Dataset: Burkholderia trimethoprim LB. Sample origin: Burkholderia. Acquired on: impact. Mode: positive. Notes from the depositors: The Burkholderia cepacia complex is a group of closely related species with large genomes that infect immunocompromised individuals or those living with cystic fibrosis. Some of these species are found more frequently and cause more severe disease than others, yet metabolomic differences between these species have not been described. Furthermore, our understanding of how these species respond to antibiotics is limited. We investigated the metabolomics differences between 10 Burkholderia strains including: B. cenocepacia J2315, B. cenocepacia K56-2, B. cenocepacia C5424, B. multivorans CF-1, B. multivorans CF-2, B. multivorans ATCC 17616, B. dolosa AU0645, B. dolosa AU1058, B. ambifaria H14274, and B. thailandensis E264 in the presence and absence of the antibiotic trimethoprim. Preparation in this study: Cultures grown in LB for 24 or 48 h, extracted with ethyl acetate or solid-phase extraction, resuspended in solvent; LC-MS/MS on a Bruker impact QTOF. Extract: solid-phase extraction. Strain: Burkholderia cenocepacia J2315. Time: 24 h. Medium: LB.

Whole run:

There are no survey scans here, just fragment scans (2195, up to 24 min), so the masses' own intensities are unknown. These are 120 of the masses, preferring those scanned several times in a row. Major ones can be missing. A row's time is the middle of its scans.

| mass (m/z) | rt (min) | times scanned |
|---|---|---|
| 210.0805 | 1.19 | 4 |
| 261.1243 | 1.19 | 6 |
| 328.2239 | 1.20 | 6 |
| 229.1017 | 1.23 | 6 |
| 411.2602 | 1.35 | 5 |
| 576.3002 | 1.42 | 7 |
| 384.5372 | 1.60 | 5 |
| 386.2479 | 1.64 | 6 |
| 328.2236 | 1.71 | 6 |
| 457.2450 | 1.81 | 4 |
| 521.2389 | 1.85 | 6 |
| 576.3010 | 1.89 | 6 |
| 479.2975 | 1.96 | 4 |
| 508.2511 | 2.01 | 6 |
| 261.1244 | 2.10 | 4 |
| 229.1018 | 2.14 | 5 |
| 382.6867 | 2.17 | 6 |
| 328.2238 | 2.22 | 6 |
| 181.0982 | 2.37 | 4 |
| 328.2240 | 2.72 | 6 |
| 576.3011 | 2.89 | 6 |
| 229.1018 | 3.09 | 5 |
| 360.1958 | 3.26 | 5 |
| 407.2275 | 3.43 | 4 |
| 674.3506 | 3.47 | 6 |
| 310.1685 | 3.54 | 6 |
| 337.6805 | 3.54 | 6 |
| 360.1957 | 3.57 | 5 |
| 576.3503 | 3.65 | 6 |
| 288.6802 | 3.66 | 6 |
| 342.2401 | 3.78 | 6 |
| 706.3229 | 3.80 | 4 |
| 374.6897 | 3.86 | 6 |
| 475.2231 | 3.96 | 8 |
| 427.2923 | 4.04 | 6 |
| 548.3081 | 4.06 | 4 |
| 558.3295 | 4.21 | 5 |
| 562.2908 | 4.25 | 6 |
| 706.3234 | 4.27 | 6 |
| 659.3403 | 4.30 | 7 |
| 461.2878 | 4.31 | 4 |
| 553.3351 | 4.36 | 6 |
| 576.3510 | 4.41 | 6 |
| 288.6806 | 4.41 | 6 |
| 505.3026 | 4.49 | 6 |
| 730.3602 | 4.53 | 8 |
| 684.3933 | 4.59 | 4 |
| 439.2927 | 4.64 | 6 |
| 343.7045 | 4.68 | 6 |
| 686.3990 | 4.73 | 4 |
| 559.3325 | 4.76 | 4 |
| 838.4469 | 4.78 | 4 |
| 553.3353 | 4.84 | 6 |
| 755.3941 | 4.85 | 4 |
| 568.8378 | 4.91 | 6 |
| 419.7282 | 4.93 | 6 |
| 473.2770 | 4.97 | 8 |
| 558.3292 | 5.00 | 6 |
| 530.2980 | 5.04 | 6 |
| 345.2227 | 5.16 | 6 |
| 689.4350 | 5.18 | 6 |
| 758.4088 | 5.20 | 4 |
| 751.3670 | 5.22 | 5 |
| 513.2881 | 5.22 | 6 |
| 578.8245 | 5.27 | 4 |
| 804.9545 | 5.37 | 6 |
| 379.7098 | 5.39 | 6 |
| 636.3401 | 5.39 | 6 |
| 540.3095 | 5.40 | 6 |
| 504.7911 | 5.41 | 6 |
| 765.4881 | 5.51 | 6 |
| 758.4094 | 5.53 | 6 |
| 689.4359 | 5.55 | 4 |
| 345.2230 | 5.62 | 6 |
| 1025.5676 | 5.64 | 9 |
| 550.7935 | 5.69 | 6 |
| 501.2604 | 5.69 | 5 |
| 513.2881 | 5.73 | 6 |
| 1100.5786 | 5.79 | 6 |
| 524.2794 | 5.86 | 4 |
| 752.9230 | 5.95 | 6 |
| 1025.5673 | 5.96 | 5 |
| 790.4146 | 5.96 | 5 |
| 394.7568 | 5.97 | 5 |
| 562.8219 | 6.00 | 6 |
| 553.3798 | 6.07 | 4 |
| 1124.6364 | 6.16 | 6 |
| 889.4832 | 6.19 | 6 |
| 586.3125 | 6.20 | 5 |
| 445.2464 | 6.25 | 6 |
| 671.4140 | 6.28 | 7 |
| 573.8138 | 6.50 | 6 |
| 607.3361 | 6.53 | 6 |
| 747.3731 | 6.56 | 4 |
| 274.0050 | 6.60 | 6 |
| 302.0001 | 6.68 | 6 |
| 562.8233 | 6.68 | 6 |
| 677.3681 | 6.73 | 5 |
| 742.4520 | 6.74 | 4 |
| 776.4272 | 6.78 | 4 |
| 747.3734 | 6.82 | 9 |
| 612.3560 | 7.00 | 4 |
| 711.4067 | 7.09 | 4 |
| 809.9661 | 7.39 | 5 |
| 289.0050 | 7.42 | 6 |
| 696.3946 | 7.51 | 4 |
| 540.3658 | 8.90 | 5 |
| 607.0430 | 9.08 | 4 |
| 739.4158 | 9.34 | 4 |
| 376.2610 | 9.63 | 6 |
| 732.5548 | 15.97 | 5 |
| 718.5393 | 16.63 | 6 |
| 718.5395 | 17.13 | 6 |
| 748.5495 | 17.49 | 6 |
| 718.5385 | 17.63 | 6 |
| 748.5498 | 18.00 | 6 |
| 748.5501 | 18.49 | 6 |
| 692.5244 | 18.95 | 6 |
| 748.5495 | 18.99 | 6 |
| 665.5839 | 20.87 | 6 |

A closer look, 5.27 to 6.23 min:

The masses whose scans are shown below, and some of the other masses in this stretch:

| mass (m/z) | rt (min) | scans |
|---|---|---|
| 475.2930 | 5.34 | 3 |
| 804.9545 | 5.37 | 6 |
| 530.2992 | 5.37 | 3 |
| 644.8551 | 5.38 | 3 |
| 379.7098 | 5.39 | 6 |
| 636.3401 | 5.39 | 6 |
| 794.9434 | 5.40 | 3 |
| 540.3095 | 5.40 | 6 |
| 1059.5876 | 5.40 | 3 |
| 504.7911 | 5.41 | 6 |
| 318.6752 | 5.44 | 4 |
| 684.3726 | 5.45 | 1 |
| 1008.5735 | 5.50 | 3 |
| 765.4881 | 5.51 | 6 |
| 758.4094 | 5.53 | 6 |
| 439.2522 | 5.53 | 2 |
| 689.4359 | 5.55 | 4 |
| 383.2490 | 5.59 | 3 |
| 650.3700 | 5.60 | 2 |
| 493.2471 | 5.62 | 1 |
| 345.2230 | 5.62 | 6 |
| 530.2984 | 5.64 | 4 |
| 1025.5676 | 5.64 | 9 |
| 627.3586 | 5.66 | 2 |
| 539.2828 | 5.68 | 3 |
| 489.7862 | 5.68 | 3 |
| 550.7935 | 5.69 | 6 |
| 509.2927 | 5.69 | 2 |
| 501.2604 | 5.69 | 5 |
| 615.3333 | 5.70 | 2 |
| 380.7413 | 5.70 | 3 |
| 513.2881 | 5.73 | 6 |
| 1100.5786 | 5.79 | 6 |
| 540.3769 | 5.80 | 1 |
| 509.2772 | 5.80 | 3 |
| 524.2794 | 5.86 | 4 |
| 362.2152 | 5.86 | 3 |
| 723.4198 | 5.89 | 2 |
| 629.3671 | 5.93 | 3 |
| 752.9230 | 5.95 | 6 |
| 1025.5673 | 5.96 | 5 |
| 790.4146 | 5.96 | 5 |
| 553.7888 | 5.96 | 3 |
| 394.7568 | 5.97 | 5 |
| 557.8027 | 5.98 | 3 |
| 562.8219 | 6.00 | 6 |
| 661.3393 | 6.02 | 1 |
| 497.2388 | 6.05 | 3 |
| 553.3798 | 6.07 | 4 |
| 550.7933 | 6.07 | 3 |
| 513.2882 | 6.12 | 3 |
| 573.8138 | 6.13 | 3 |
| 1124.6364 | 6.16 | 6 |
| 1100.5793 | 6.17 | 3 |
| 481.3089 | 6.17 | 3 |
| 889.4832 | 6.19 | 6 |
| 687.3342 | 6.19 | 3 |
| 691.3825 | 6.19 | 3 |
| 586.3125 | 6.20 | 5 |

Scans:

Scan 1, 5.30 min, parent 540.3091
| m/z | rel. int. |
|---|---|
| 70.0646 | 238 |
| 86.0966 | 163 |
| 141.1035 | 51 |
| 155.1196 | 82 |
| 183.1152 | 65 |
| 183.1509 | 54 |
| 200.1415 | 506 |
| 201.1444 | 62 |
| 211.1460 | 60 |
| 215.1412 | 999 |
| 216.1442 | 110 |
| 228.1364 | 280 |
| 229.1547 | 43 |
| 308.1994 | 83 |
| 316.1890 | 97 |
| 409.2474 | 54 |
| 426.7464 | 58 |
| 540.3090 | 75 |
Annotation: Small ions: 155.1196 C8H15N2O+, 141.1035 C7H13N2O+, 86.0966 C5H12N+, 70.0646 C4H8N+. Often a marker: 86.0966 (leucine or isoleucine immonium), 70.0646 (proline immonium); isomers are possible. Formula: undetermined. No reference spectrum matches.

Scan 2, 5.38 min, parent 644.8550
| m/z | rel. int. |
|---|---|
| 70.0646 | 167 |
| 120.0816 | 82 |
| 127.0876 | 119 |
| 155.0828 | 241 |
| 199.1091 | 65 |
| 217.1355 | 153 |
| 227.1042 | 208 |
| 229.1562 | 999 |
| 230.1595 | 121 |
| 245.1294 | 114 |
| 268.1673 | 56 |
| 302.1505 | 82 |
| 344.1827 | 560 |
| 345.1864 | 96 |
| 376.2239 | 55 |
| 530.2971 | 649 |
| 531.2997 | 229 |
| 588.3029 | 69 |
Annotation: Small ions: 120.0816 C8H10N+, 70.0646 C4H8N+. Often a marker: 70.0646 (proline immonium); isomers are possible. Formula: undetermined. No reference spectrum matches.

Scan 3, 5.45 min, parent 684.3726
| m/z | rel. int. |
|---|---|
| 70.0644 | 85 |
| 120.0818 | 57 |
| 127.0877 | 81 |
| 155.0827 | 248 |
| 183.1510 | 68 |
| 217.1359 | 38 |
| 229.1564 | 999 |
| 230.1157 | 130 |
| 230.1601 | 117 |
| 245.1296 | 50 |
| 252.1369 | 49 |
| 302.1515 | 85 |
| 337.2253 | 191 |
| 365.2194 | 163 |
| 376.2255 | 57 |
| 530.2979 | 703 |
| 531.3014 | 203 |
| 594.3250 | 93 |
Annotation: Likely formula C34H49N7O8 ([M+H]+, ion C34H50N7O8+). Class: Polypeptides.

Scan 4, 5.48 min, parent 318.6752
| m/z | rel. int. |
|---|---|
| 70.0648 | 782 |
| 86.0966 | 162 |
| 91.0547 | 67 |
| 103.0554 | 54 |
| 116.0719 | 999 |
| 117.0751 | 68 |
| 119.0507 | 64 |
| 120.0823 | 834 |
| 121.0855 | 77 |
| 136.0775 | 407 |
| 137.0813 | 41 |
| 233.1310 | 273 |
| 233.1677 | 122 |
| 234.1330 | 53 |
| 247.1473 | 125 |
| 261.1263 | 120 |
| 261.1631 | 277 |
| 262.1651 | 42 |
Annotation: Small ions: 116.0719 C5H10NO2+, 103.0554 C8H7+, 91.0547 C7H7+, 86.0966 C5H12N+, 70.0648 C4H8N+. Often a marker: 86.0966 (leucine or isoleucine immonium), 70.0648 (proline immonium); isomers are possible. Formula: undetermined. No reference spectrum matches.

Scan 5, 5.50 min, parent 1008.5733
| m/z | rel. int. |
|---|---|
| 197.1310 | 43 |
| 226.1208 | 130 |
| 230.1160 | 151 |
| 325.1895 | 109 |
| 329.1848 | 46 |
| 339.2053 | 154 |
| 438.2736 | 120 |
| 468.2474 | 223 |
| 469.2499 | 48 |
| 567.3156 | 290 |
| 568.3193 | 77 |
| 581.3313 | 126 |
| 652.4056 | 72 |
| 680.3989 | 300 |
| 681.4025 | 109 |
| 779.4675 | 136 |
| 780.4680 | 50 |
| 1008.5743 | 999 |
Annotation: [M+H]+ of C46H77N11O14; a weak lead is CCC(C)C(NC(=O)C(CCC(=O)O)NC(=O)C(CC(C)C)NC(=O)C(CCC(N)=O)NC(=O)C1CCCN1C(=O)C(N)C(C)C)C(=O)NC(C(=O)N1CCCC1C(=O)NC(CC(N)=O)C(=O)O)C(C)C or something close to it.
Ranked candidates for C46H77N11O14 [M+H]+:
  CCC(C)C(NC(=O)C(CCC(=O)O)NC(=O)C(CC(C)C)NC(=O)C(CCC(N)=O)NC(=O)C1CCCN1C(=O)C(N)C(C)C)C(=O)NC(C(=O)N1CCCC1C(=O)NC(CC(N)=O)C(=O)O)C(C)C: 0.26
  none of these: 0.74

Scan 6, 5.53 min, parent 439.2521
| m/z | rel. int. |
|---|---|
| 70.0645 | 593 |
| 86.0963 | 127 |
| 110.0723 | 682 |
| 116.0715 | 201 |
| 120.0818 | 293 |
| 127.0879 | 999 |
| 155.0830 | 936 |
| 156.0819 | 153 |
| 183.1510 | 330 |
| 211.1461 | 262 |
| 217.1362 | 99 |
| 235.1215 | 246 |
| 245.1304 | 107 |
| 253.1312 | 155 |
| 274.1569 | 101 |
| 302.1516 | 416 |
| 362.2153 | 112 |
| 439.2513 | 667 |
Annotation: Small ions: 156.0819 C11H10N+, 127.0879 C6H11N2O+, 120.0818 C8H10N+, 116.0715 C5H10NO2+, 70.0645 C4H8N+. Often a marker: 120.0818 (phenylalanine immonium), 70.0645 (proline immonium); isomers are possible. Formula: undetermined. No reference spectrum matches.

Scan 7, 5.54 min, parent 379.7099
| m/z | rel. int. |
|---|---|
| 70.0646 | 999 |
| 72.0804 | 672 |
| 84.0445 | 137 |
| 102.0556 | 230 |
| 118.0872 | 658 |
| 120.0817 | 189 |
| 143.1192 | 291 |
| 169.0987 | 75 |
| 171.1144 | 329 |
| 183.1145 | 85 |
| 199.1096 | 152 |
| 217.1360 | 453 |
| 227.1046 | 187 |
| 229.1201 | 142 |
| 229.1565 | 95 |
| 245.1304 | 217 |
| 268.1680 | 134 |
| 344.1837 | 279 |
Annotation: Small ions: 143.1192 C7H15N2O+, 118.0872 C5H12NO2+, 102.0556 C4H8NO2+, 72.0804 C4H10N+, 70.0646 C4H8N+. Often a marker: 70.0646 (proline immonium); isomers are possible. Formula: undetermined. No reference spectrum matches.

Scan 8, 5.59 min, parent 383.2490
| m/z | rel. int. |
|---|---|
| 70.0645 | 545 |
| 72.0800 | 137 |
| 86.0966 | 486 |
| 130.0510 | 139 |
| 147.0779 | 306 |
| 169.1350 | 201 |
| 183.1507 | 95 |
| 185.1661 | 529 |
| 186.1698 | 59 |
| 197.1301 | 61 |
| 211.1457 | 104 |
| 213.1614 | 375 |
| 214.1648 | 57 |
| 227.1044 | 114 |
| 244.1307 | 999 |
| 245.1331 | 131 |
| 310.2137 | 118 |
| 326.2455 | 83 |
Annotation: Small ions: 130.0510 C5H8NO3+, 86.0966 C5H12N+, 72.0800 C4H10N+, 70.0645 C4H8N+. Often a marker: 86.0966 (leucine or isoleucine immonium), 70.0645 (proline immonium); isomers are possible. Formula: undetermined. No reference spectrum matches.

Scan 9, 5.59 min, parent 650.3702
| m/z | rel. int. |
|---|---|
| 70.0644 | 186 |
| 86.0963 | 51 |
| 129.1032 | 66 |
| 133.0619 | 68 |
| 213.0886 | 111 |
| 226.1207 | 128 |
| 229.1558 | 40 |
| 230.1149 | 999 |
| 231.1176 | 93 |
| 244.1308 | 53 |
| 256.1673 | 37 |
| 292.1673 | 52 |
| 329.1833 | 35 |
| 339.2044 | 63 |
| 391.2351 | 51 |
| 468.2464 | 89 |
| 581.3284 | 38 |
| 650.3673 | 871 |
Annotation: Small ions: 86.0963 C5H12N+, 70.0644 C4H8N+. Often a marker: 70.0644 (proline immonium); isomers are possible. Formula: undetermined. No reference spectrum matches.

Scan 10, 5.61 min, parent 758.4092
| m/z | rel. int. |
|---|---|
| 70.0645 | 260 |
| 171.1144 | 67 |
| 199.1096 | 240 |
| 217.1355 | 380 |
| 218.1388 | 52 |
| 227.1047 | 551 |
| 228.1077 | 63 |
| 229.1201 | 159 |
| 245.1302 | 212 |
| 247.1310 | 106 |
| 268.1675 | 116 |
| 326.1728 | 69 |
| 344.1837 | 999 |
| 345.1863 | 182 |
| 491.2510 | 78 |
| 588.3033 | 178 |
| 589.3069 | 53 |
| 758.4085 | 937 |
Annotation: Assigned ions: 245.1302 C14H17N2O2+, 217.1355 C13H17N2O+, 199.1096 C9H15N2O3+, 70.0645 C4H8N+. Likely formula C37H55N7O10 ([M+H]+, ion C37H56N7O10+). Class: Carboxylic acids and derivatives.
Ranked candidates for C37H55N7O10 [M+H]+:
  CC(NC(=O)C(N)C(C)C)C(=O)N1CCCC1C(=O)NC(Cc1ccccc1)C(=O)N1CCCC1C(=O)NC(CCC(=O)O)C(=O)NC(C(=O)O)C(C)C (in silico): 0.22
  none of these: 0.78

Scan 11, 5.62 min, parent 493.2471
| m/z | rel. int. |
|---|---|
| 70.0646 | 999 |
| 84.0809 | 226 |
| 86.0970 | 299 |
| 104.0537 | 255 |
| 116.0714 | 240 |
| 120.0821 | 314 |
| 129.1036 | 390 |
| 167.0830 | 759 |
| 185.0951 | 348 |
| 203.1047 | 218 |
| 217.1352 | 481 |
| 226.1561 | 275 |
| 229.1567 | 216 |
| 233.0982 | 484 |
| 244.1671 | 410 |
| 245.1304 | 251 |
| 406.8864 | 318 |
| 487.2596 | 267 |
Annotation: Small ions: 129.1036 C6H13N2O+, 120.0821 C8H10N+, 116.0714 C5H10NO2+, 86.0970 C5H12N+, 70.0646 C4H8N+. Often a marker: 120.0821 (phenylalanine immonium), 86.0970 (leucine or isoleucine immonium), 70.0646 (proline immonium); isomers are possible. Formula: undetermined. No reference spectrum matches.

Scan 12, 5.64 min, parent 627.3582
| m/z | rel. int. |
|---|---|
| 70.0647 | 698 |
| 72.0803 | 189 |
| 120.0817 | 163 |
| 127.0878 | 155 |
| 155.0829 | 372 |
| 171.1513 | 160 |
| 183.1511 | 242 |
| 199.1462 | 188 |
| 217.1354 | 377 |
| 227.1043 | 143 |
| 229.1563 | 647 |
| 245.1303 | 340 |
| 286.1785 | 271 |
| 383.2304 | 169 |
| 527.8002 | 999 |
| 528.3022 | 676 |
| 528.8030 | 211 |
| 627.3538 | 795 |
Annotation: Best ion formula, uncertain: C32H47N6O7+. Class: Polypeptides. This scan alone may not settle the call.

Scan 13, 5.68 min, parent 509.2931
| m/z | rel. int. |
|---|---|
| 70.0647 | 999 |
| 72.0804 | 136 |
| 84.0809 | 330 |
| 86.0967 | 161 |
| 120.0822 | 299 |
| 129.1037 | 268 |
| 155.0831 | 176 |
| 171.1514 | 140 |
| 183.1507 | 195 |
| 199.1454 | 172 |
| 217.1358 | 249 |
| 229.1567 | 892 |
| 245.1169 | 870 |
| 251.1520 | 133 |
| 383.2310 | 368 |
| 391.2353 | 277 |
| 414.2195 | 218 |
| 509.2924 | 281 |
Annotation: Small ions: 129.1037 C6H13N2O+, 120.0822 C8H10N+, 86.0967 C5H12N+, 84.0809 C5H10N+, 70.0647 C4H8N+. Often a marker: 120.0822 (phenylalanine immonium), 86.0967 (leucine or isoleucine immonium), 84.0809 (lysine or pipecolate immonium); isomers are possible. Formula: undetermined. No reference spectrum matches.

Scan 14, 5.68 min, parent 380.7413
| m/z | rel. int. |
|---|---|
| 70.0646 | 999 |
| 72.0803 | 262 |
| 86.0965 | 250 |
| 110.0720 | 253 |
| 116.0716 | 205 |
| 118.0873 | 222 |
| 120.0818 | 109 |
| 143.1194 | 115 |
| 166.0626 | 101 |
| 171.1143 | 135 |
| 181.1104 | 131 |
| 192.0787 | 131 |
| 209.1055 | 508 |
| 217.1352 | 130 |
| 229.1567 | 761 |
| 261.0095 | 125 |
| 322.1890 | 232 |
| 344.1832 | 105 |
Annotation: Small ions: 118.0873 C5H12NO2+, 116.0716 C5H10NO2+, 86.0965 C5H12N+, 72.0803 C4H10N+, 70.0646 C4H8N+. Often a marker: 86.0965 (leucine or isoleucine immonium), 70.0646 (proline immonium); isomers are possible. Formula: undetermined. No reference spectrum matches.

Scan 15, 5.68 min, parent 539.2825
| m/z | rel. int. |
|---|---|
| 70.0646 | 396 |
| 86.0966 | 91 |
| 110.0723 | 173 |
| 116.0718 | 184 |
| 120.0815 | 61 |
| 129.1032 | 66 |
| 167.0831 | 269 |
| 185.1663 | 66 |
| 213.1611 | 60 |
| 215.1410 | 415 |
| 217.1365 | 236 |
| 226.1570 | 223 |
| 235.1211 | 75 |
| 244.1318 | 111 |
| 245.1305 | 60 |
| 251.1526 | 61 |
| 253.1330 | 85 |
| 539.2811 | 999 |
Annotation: Small ions: 120.0815 C8H10N+, 116.0718 C5H10NO2+, 86.0966 C5H12N+, 70.0646 C4H8N+. Often a marker: 86.0966 (leucine or isoleucine immonium), 70.0646 (proline immonium); isomers are possible. Formula: undetermined. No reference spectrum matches.

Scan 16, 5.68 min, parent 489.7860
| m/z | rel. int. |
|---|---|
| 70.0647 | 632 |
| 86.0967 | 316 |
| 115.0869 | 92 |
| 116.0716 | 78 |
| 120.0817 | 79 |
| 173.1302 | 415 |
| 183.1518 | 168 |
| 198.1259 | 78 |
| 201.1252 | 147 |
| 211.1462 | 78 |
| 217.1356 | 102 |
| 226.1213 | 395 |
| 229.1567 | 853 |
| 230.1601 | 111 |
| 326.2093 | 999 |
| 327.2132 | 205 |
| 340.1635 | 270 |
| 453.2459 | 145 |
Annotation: Small ions: 120.0817 C8H10N+, 116.0716 C5H10NO2+, 115.0869 C5H11N2O+, 86.0967 C5H12N+, 70.0647 C4H8N+. Often a marker: 86.0967 (leucine or isoleucine immonium), 70.0647 (proline immonium); isomers are possible. Formula: undetermined. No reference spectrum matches.

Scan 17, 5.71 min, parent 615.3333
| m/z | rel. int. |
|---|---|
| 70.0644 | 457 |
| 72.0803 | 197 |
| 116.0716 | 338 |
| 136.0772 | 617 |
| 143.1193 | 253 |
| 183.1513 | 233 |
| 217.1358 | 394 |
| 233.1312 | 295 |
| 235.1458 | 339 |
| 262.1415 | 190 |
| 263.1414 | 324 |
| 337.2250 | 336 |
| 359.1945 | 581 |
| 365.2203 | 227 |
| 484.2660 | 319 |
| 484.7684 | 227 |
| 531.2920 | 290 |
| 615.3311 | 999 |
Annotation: Small ions: 143.1193 C7H15N2O+, 136.0772 C8H10NO+, 116.0716 C5H10NO2+, 72.0803 C4H10N+, 70.0644 C4H8N+. Often a marker: 136.0772 (tyrosine immonium), 70.0644 (proline immonium); isomers are possible. Formula: undetermined. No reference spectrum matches.

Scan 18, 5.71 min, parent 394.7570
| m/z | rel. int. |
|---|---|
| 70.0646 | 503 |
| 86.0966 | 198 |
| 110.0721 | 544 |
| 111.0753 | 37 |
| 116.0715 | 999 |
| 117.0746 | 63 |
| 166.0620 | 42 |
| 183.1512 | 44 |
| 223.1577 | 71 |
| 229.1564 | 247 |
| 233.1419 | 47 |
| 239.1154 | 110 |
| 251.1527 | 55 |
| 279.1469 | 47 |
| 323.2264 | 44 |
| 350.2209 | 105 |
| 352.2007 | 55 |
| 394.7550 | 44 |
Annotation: Small ions: 116.0715 C5H10NO2+, 86.0966 C5H12N+, 70.0646 C4H8N+. Often a marker: 86.0966 (leucine or isoleucine immonium), 70.0646 (proline immonium); isomers are possible. Formula: undetermined. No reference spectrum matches.

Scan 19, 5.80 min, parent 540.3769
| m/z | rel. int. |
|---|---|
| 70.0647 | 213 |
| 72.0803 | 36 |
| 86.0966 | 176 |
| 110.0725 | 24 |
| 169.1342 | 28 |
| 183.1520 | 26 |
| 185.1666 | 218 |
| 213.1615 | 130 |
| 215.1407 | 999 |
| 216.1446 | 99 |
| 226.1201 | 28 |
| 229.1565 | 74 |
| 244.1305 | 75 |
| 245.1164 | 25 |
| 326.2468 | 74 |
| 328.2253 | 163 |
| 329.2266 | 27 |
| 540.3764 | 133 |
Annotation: Likely formula C27H49N5O6 ([M+H]+, ion C27H50N5O6+). Class: Polypeptides.

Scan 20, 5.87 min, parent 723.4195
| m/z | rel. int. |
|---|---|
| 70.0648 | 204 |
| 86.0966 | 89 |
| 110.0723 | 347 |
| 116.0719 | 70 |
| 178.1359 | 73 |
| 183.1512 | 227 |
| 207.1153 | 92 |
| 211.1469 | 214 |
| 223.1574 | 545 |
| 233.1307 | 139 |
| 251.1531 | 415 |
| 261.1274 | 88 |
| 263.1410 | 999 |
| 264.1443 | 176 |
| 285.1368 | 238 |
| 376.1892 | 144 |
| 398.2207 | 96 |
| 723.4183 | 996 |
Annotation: Likely formula C37H54N8O7 ([M+H]+, ion C37H55N8O7+).

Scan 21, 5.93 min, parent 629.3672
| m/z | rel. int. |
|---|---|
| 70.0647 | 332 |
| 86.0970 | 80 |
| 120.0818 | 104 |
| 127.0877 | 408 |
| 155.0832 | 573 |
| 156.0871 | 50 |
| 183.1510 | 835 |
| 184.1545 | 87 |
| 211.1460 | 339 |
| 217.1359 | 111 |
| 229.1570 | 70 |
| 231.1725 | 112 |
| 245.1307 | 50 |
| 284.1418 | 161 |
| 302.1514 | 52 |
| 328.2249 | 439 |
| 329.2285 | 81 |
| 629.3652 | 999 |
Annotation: Fragment formulas: 328.2249 C16H30N3O4+, 284.1418 C16H18N3O2+, 211.1460 C11H19N2O2+, 155.0832 C7H11N2O2+, 127.0877 C6H11N2O+, 70.0647 C4H8N+. Likely formula C32H48N6O7 ([M+H]+, ion C32H49N6O7+). Class: Polypeptides.
Ranked candidates for C32H48N6O7 [M+H]+:
  CCC(C)C(NC(=O)C1CCCN1C(=O)C(Cc1ccccc1)NC(=O)C1CCCN1C(=O)CN)C(=O)NC(C(=O)O)C(C)C: 0.44
  CC(C)CC(NC(=O)C1CCCN1C(=O)C(Cc1ccccc1)NC(=O)C1CCCN1C(=O)CN)C(=O)NC(C(=O)O)C(C)C (in silico): 0.07
  none of these: 0.49

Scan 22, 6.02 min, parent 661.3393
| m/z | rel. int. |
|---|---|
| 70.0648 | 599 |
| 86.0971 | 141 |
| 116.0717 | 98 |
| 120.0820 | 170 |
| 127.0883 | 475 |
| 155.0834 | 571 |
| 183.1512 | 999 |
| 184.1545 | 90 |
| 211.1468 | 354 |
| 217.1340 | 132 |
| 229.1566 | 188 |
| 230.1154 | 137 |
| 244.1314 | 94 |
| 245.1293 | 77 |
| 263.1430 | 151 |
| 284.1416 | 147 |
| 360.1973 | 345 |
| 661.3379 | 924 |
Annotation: Likely formula C32H48N6O7S ([M+H]+, ion C32H49N6O7S+). Class: Polypeptides.
Ranked candidates for C32H48N6O7S [M+H]+:
  CSCCC(NC(=O)C(CC(C)C)NC(=O)C1CCCN1C(=O)C(Cc1ccccc1)NC(=O)C1CCCN1C(=O)CN)C(=O)O (in silico): 0.16
  CCC(C)C(NC(=O)C1CCCN1C(=O)C(Cc1ccccc1)NC(=O)C1CCCN1C(=O)CN)C(=O)NC(CCSC)C(=O)O (in silico): 0.05
  none of these: 0.79

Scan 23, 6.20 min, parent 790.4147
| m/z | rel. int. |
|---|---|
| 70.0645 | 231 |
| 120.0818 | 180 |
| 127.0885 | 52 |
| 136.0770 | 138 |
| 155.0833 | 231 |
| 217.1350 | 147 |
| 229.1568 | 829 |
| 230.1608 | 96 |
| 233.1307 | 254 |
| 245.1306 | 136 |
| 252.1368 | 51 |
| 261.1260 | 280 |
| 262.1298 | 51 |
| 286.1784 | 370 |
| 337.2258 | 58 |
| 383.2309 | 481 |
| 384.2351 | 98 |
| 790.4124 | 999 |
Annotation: Fragment formulas: 261.1260 C14H17N2O3+, 233.1307 C13H17N2O2+, 217.1350 C13H17N2O+, 155.0833 C7H11N2O2+, 120.0818 C8H10N+, 70.0645 C4H8N+. [M+H]+ of C41H55N7O9; probably CCC(C)C(NC(=O)C1CCCN1C(=O)CNC(=O)C1CCCN1C(=O)C(Cc1ccccc1)NC(=O)C1CCCN1C(=O)C(N)Cc1ccc(O)cc1)C(=O)O or a near isomer.

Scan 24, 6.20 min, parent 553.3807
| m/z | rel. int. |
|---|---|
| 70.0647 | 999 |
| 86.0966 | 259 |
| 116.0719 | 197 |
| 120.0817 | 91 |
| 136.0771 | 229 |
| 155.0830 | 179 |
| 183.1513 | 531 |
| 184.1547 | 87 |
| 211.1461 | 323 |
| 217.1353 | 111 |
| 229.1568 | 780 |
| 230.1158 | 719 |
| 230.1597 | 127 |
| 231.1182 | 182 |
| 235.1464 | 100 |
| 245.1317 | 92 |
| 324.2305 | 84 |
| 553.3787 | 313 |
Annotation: Likely formula C28H49N5O6 ([M+H]+, ion C28H50N5O6+). The selected precursor is its M+1 isotope peak.

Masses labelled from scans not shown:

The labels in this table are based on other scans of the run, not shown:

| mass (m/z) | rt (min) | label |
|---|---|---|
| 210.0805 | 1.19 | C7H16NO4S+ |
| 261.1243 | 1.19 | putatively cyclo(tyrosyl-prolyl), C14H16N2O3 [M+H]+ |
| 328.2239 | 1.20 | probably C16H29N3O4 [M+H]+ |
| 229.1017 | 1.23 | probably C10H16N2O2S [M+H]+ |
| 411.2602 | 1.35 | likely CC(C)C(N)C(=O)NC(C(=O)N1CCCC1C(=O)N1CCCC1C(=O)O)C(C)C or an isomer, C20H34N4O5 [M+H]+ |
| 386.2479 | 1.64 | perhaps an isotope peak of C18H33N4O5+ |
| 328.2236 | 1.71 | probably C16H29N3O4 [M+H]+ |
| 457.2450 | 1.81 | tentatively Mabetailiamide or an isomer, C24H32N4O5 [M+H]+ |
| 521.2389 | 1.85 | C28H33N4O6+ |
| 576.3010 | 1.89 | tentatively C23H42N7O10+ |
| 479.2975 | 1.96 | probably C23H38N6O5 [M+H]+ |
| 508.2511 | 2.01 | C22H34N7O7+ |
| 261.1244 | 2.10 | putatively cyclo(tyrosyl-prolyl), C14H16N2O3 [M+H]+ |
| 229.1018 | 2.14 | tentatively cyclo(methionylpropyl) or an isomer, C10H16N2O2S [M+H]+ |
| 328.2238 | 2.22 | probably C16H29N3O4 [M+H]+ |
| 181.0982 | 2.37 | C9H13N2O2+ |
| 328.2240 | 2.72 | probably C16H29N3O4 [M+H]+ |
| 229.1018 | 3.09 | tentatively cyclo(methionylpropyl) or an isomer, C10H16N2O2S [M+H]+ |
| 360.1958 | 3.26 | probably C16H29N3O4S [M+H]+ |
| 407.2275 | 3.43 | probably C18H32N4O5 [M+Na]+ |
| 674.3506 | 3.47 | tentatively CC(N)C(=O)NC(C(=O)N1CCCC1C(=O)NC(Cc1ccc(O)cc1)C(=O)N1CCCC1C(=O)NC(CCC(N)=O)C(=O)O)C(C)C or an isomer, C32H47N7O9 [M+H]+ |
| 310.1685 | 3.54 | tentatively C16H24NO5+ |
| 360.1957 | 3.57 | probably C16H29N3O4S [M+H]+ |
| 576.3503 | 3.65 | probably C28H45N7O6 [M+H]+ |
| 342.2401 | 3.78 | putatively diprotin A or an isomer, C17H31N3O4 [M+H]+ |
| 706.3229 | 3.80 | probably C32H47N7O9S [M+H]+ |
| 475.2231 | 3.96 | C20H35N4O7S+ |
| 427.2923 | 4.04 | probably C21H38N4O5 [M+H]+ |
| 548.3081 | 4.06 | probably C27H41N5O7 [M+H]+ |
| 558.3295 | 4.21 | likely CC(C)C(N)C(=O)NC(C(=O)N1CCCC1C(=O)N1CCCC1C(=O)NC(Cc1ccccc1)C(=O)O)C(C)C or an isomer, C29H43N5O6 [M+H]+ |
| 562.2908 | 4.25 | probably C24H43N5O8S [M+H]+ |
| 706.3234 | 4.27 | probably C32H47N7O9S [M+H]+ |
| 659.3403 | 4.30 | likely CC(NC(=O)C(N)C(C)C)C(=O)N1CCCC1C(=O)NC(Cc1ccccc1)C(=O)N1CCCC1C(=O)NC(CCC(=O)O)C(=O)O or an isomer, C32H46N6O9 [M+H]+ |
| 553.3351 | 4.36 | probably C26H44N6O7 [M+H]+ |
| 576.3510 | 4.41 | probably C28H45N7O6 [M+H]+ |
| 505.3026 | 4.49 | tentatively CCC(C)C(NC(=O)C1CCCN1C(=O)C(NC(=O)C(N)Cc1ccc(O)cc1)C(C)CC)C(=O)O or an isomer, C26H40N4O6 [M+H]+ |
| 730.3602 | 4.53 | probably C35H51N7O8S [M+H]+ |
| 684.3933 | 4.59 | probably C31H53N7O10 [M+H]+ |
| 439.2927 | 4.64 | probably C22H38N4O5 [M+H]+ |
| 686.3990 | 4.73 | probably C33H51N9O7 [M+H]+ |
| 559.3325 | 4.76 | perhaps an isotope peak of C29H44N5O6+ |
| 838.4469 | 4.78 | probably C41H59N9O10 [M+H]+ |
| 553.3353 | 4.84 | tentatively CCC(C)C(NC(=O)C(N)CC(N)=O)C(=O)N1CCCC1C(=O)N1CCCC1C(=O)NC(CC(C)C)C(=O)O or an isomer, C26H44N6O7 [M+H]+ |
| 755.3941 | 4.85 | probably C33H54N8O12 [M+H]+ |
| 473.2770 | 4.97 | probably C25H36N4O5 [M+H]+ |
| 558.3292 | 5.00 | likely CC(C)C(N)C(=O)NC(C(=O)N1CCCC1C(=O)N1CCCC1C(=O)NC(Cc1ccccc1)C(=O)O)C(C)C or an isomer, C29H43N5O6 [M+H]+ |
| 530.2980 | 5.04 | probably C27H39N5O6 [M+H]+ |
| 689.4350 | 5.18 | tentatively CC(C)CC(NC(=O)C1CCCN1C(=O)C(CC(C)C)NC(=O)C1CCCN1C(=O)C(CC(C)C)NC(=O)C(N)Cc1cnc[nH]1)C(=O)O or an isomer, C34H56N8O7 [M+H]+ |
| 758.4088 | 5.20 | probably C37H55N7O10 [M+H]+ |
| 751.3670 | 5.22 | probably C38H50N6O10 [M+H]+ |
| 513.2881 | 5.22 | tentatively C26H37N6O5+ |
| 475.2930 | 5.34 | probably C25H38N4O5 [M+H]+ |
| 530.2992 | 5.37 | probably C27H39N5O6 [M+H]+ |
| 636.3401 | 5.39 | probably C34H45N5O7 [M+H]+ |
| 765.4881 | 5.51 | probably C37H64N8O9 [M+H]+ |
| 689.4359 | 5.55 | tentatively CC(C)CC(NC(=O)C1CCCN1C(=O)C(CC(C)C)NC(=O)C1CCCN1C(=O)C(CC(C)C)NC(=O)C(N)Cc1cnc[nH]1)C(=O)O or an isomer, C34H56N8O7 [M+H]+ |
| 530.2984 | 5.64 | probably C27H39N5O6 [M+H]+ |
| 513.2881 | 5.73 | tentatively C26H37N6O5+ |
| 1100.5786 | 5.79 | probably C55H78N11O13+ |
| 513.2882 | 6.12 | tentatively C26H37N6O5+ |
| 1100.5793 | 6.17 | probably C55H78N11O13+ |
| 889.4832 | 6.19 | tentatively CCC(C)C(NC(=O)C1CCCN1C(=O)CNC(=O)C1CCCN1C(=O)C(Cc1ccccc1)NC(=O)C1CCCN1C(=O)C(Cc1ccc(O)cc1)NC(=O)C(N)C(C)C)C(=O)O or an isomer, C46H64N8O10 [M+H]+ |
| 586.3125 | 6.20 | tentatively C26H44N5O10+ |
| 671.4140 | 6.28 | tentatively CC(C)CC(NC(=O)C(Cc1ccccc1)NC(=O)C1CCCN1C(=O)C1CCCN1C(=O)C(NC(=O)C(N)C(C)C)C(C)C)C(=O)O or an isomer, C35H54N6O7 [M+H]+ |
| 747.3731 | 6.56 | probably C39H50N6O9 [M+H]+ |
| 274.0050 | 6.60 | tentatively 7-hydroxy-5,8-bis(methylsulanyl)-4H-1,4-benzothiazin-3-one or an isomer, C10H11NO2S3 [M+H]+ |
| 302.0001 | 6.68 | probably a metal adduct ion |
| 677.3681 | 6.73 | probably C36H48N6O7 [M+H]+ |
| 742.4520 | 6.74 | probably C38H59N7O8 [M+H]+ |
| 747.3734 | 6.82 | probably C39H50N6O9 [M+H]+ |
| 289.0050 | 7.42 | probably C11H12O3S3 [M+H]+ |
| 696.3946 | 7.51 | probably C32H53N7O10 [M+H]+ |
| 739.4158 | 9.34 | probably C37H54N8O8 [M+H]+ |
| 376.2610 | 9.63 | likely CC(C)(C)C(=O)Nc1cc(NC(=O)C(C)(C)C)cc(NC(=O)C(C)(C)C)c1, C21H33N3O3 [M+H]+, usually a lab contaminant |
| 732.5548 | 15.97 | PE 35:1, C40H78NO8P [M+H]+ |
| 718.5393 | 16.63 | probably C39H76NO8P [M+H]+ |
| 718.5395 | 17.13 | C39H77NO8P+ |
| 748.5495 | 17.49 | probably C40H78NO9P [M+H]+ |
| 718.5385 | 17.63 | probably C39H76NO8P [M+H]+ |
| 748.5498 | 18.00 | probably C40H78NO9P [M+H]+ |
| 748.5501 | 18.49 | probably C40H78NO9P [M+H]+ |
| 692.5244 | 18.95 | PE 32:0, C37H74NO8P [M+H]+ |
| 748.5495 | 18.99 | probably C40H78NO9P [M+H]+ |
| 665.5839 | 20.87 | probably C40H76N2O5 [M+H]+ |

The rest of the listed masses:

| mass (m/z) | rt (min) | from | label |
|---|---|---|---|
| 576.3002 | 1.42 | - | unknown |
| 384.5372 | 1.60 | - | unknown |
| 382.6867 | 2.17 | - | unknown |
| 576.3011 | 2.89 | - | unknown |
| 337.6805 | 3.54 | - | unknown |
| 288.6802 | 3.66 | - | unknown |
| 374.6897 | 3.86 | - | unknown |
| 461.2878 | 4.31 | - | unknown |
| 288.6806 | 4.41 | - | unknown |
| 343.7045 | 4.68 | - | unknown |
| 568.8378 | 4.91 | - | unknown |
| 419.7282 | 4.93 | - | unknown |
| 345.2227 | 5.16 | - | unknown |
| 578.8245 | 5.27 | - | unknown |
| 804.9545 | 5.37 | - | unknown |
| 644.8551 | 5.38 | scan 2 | unknown |
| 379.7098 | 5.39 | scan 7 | unknown |
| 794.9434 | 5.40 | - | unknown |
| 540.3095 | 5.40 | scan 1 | unknown |
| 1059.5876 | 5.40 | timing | probably [2M+H]+ of the molecule that gives 530.2992 (C27H39N5O6) |
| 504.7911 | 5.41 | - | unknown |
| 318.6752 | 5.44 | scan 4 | unknown |
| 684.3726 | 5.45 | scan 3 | probably C34H49N7O8 [M+H]+ |
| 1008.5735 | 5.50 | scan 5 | tentatively CCC(C)C(NC(=O)C(CCC(=O)O)NC(=O)C(CC(C)C)NC(=O)C(CCC(N)=O)NC(=O)C1CCCN1C(=O)C(N)C(C)C)C(=O)NC(C(=O)N1CCCC1C(=O)NC(CC(N)=O)C(=O)O)C(C)C or an isomer, C46H77N11O14 [M+H]+ |
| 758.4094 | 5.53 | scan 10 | probably C37H55N7O10 [M+H]+ |
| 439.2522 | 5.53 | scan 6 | unknown |
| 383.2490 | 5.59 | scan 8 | unknown |
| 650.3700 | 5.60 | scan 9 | unknown |
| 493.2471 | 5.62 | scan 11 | unknown |
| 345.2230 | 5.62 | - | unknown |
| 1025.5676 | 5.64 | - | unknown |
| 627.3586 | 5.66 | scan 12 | tentatively C32H47N6O7+ |
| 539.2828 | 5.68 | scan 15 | unknown |
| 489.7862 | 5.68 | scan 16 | unknown |
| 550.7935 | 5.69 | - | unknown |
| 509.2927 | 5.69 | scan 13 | unknown |
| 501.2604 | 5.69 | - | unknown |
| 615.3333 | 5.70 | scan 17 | unknown |
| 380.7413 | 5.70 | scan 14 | unknown |
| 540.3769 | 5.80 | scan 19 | probably C27H49N5O6 [M+H]+ |
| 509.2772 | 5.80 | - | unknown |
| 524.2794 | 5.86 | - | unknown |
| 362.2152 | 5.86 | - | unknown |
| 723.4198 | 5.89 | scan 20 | probably C37H54N8O7 [M+H]+ |
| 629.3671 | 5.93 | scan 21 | probably C32H48N6O7 [M+H]+ |
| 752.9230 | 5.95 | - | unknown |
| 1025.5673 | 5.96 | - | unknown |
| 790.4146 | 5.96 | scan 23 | likely CCC(C)C(NC(=O)C1CCCN1C(=O)CNC(=O)C1CCCN1C(=O)C(Cc1ccccc1)NC(=O)C1CCCN1C(=O)C(N)Cc1ccc(O)cc1)C(=O)O or an isomer, C41H55N7O9 [M+H]+ |
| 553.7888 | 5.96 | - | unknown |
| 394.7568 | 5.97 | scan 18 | unknown |
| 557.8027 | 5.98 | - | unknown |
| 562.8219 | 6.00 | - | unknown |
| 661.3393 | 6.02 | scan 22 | probably C32H48N6O7S [M+H]+ |
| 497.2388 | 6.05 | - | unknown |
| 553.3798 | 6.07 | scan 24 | perhaps an isotope peak of C28H50N5O6+ |
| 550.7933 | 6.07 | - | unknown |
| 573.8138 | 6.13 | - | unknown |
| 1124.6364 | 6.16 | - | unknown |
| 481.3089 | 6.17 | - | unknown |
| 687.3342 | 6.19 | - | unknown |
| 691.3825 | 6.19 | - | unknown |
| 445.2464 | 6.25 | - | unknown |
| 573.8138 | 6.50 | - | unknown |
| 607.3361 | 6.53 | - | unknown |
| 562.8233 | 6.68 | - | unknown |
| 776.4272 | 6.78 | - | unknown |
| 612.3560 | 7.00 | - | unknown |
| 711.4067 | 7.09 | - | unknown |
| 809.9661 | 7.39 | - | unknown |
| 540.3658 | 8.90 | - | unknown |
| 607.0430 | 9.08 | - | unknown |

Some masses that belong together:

- At 5.37 min, 2 masses probably come from one molecule, C27H39N5O6: 530.2992 [M+H]+ and 1059.5876 [2M+H]+.